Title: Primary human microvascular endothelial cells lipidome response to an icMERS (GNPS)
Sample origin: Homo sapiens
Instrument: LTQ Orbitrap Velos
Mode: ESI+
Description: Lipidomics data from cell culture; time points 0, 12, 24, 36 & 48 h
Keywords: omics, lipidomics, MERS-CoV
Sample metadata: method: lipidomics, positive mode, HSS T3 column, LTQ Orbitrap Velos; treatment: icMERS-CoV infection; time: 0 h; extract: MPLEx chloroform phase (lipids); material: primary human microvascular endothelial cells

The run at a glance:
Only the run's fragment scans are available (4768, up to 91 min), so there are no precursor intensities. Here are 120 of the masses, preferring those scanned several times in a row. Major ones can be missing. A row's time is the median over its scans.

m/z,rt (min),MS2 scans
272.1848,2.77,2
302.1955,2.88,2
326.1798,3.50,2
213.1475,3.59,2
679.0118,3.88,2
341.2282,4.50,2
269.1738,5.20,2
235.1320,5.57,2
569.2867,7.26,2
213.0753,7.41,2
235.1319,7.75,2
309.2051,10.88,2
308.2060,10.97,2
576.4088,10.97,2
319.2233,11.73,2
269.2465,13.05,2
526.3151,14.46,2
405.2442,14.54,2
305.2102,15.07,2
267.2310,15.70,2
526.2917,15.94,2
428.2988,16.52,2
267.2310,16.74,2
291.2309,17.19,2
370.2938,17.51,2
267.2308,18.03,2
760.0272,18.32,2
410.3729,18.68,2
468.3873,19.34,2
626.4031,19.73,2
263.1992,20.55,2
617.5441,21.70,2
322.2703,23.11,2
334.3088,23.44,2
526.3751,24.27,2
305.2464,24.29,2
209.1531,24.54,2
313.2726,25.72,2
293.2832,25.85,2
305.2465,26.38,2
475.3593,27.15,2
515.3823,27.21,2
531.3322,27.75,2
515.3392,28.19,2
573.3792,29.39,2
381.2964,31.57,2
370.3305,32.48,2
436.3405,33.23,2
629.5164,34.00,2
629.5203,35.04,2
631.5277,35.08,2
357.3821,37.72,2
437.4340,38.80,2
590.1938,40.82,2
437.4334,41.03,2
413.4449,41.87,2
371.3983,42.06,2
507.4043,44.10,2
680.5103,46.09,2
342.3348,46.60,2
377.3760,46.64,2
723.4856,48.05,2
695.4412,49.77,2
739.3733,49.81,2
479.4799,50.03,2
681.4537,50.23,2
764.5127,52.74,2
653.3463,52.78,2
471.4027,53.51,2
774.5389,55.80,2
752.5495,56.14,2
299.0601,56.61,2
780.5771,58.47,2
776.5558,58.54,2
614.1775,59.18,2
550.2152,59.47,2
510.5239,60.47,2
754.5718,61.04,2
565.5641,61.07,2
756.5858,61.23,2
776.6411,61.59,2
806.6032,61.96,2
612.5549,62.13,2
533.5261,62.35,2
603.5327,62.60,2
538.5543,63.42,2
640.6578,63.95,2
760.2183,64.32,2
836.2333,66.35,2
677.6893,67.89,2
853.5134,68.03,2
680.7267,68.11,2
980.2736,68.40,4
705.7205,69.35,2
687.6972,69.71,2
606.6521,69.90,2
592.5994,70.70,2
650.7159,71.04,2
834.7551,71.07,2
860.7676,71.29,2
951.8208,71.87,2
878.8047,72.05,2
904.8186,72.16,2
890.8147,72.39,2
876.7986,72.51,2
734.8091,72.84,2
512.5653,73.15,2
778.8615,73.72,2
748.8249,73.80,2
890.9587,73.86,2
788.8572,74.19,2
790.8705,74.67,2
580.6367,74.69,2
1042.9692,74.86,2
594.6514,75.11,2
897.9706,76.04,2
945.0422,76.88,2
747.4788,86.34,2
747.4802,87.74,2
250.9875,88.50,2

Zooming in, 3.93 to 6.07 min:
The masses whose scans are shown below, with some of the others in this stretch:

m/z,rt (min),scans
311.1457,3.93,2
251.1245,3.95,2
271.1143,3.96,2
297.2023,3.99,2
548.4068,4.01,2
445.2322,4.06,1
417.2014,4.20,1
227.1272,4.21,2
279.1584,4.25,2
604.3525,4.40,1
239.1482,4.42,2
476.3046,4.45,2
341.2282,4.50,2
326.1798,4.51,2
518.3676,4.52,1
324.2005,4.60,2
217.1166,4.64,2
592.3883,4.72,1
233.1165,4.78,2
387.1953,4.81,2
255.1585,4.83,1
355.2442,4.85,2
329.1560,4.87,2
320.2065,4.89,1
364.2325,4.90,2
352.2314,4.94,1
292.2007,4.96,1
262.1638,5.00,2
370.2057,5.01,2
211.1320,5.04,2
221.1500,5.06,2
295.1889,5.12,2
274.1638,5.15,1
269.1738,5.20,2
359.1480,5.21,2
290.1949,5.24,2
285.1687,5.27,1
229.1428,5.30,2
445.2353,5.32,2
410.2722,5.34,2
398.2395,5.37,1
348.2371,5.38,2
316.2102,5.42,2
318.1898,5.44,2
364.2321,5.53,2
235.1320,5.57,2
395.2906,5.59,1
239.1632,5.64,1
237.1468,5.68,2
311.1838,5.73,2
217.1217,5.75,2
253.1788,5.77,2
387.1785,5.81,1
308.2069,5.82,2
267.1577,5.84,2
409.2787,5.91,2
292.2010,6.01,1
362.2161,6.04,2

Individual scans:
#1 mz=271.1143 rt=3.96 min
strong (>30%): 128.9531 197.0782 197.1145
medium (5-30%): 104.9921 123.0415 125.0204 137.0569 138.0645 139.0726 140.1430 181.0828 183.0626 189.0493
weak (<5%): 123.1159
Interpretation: Losses from the precursor: C2H2O3 to 197.1145, C5H8O4 to 139.0726. Best ion formula, uncertain: C11H20NaO6+. The call may need more than this one scan. Confidence 0.68.

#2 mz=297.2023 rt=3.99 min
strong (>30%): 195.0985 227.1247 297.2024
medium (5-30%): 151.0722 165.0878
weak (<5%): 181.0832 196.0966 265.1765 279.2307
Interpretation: Ranked ion formulas (unconfirmed): C15H30NaO4+, score 0.09.

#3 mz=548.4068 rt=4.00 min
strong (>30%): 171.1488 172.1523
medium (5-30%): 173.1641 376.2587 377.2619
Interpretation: Small ions: 173.1641 C9H21N2O+, 171.1488 C9H19N2O+.

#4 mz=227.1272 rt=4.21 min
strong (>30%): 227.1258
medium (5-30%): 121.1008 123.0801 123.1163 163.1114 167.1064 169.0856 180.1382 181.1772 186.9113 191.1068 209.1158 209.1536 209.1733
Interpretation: The ion is C12H19O4+. Confidence 0.97.

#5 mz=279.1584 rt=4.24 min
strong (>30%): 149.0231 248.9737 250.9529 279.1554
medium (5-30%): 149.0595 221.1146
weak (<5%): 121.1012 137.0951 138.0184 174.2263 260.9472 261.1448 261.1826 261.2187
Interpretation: Best ion formula, uncertain: C16H23O4+.

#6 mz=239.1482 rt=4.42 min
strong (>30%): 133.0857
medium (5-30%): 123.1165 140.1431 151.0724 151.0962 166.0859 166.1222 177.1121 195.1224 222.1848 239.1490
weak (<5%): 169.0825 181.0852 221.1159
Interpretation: [M+H]+ of C10H22O6, probably pentaethylene glycol, OCCOCCOCCOCCOCCO. Confidence 0.75.
Chance of each structure for C10H22O6 [M+H]+:
- pentaethylene glycol, OCCOCCOCCOCCOCCO 0.75
- something else 0.25

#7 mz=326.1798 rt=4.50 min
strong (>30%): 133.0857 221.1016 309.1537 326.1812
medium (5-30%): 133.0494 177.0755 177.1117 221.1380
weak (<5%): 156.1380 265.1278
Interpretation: Losses from the precursor: NH3 to 309.1537. Tentatively 1,3,6,9,12,15,18-heptaoxacycloicosan-2-one, O=C1OCCOCCOCCOCCOCCOCCO1 or a related isomer (C13H24O8, [M+NH4]+). Confidence 0.51.
Chance of each structure for C13H24O8 [M+NH4]+:
- 1,3,6,9,12,15,18-heptaoxacycloicosan-2-one, O=C1OCCOCCOCCOCCOCCOCCO1 0.41
- 1,4,7,10,13,16-hexaoxacyclooctadecane-2-carboxylic acid, O=C(O)C1COCCOCCOCCOCCOCCO1 0.05
- something else 0.54

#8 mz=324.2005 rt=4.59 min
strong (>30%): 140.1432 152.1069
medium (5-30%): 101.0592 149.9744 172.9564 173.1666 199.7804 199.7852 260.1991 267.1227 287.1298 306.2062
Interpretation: Small ions: 152.1069 C9H14NO+, 140.1432 C9H18N+, 101.0592 C5H9O2+. Ranked ion formulas (unconfirmed): C14H30NO7+, score 0.43.

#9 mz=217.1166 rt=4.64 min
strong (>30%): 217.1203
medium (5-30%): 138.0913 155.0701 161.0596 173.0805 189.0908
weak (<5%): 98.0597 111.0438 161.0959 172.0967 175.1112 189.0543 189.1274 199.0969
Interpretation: Losses from the precursor: CH3NO to 172.0967. Small ions: 173.0805 C8H13O4+, 172.0967 C8H14NO3+, 155.0701 C8H11O3+, 138.0913 C8H12NO+, 98.0597 C5H8NO+.

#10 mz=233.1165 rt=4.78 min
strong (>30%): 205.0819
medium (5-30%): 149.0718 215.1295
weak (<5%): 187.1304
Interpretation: The ion is C14H17O3+. A better scan would help confirm this. Some main peaks are unassigned, so the spectrum may be mixed.

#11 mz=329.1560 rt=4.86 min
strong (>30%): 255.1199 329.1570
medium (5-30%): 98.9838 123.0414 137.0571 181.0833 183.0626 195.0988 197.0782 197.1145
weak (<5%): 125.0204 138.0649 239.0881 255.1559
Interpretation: Losses from the precursor: C5H8O4 to 197.1145. Ranked ion formulas (unconfirmed): C14H26NaO7+, score 0.19.

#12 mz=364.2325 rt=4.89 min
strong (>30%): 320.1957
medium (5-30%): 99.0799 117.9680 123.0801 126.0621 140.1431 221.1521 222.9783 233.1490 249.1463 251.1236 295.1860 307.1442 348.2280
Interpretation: Small ions: 140.1431 C9H18N+, 123.0801 C8H11O+, 99.0799 C6H11O+.

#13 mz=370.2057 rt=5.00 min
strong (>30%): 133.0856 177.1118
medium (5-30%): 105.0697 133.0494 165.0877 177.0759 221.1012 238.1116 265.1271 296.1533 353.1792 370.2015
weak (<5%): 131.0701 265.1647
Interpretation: Losses from the precursor: NH3 to 353.1792. Small ions: 133.0856 C6H13O3+, 133.0494 C5H9O4+, 105.0697 C8H9+. Ranked ion formulas (unconfirmed): C15H32NO9+, score 0.89. The first would be C15H28O9 as [M+NH4]+.

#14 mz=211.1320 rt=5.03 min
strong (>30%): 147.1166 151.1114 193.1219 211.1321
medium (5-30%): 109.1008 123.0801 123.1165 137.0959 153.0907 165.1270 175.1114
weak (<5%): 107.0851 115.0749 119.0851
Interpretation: Likely formula C12H18O3 ([M+H]+, ion C12H19O3+). Confidence 0.84.

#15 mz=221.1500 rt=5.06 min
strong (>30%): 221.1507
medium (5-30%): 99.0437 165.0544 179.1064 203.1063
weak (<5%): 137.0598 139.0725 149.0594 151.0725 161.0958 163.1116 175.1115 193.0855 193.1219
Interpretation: Best ion formula, uncertain: C12H22NaO2+. The call may need more than this one scan.

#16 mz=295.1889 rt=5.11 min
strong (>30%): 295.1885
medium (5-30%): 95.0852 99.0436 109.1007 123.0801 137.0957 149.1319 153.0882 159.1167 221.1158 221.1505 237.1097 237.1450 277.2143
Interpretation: The ion is C17H27O4+. Confidence 0.99.

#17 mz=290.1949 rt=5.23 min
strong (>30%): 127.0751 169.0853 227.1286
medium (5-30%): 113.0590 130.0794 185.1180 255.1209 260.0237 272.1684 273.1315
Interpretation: Small ions: 127.0751 C7H11O2+, 113.0590 C6H9O2+.

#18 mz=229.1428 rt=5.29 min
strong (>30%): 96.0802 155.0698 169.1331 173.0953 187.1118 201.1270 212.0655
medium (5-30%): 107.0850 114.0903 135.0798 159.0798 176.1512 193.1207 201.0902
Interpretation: Best ion formula, uncertain: C12H21O4+. Another ion of the same compound would help confirm this.

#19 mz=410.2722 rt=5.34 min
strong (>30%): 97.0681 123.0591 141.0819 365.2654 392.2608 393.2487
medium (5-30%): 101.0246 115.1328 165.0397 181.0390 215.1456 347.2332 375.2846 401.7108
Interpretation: Best ion formula, uncertain: C19H40NO8+. A better scan would help confirm this.

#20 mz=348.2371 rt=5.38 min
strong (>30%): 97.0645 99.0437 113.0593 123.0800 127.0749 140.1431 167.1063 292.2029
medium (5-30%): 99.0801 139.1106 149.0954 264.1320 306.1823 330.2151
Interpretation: Small ions: 140.1431 C9H18N+, 127.0749 C7H11O2+, 123.0800 C8H11O+, 113.0593 C6H9O2+, 97.0645 C6H9O+. Ranked ion formulas (unconfirmed): C17H34NO6+, score 0.37.

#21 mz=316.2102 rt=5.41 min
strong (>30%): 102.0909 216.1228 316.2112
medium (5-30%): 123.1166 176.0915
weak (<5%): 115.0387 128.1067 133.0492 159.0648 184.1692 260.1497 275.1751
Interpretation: Tentatively COC(=O)CCC(=O)OCCN1C(C)(C)CC(O)CC1(C)C or a related isomer (C16H29NO5, [M+H]+). Confidence 0.52. Class: Fatty Acyls.
Chance of each structure for C16H29NO5 [M+H]+:
- COC(=O)CCC(=O)OCCN1C(C)(C)CC(O)CC1(C)C 0.44
- C=C(CC(=O)OC)OOCCN1C(C)(C)CC(O)CC1(C)C 0.07
- COC(=O)CCC(=O)OCCN1C(C)(C)CCC(O)C1(C)C 0.05
- something else 0.44

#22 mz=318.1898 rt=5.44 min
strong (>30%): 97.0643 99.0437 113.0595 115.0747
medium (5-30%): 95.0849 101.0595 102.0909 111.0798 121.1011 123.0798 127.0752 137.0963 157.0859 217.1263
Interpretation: Small ions: 115.0747 C6H11O2+, 113.0595 C6H9O2+, 102.0909 C5H12NO+, 99.0437 C5H7O2+, 97.0643 C6H9O+. Ranked ion formulas (unconfirmed): C15H28NO6+, score 0.79. The first would be C15H27NO6 as [M+H]+.

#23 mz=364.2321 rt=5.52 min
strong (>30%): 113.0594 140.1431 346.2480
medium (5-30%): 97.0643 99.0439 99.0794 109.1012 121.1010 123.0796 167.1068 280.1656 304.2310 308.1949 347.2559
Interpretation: Small ions: 140.1431 C9H18N+, 121.1010 C9H13+, 113.0594 C6H9O2+, 99.0439 C5H7O2+, 97.0643 C6H9O+.

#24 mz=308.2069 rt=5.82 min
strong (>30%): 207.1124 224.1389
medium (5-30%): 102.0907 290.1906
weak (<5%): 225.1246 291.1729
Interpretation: Small ions: 102.0907 C5H12NO+.

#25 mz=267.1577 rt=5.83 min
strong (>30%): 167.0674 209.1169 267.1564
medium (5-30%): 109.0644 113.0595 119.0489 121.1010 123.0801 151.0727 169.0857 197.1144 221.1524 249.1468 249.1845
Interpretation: Losses from the precursor: H2O to 249.1468, CH2O2 to 221.1524, C6H10O4 to 121.1010. Small ions: 169.0857 C9H13O3+, 123.0801 C8H11O+, 121.1010 C9H13+, 113.0595 C6H9O2+, 109.0644 C7H9O+.

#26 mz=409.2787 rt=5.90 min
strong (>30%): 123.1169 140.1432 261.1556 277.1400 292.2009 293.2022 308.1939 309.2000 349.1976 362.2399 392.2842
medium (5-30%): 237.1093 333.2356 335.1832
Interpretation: Small ions: 140.1432 C9H18N+, 123.1169 C9H15+.

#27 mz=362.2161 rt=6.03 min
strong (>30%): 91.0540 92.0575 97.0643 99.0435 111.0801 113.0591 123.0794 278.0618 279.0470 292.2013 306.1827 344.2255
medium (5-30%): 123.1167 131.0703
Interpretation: Best ion formula, uncertain: C17H32NO7+. The call may need more than this one scan.

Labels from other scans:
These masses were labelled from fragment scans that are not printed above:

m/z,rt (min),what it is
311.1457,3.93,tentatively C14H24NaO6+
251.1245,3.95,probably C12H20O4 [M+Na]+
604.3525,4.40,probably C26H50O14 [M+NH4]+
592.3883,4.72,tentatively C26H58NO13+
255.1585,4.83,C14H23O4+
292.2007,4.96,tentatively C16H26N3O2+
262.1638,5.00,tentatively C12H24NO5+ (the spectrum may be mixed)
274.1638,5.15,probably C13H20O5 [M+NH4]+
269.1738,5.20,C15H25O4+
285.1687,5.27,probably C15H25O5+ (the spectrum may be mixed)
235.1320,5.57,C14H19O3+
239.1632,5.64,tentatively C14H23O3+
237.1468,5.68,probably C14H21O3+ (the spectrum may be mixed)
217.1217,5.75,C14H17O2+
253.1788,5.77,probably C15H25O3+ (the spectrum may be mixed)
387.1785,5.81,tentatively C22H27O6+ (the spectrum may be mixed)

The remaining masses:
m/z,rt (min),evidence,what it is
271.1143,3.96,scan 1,tentatively C11H20NaO6+
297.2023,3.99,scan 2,unknown
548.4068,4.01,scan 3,unknown
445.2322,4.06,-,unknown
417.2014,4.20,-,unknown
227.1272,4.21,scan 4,C12H19O4+
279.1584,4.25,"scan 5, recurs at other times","tentatively C16H23O4+ (perhaps background, or a peak's tail)"
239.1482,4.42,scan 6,"likely pentaethylene glycol, C10H22O6 [M+H]+, usually a lab contaminant"
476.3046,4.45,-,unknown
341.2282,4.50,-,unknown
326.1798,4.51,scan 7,"tentatively 1,3,6,9,12,15,18-heptaoxacycloicosan-2-one or an isomer, C13H24O8 [M+NH4]+, usually a lab contaminant"
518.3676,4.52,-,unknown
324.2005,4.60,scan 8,unknown
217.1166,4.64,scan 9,unknown
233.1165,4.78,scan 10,probably C14H17O3+ (the spectrum may be mixed)
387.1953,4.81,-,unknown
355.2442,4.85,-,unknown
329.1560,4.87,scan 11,unknown
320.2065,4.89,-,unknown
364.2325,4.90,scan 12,unknown
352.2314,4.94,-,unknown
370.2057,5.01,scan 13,unknown
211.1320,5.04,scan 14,probably C12H18O3 [M+H]+
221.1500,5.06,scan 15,tentatively C12H22NaO2+
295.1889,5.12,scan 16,C17H27O4+
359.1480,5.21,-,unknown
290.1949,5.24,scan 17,unknown
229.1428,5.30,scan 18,tentatively C12H21O4+
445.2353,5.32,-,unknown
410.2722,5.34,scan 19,tentatively C19H40NO8+
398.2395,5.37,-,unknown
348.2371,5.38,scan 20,unknown
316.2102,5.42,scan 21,"tentatively COC(=O)CCC(=O)OCCN1C(C)(C)CC(O)CC1(C)C or an isomer, C16H29NO5 [M+H]+, usually a lab contaminant"
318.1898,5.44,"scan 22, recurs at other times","unknown (perhaps background, or a peak's tail)"
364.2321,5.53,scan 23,unknown
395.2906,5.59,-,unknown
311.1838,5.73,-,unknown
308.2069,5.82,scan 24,unknown
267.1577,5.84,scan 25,unknown
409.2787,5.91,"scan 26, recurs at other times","unknown (perhaps background, or a peak's tail)"
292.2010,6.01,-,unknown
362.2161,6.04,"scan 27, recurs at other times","tentatively C17H32NO7+ (perhaps background, or a peak's tail)"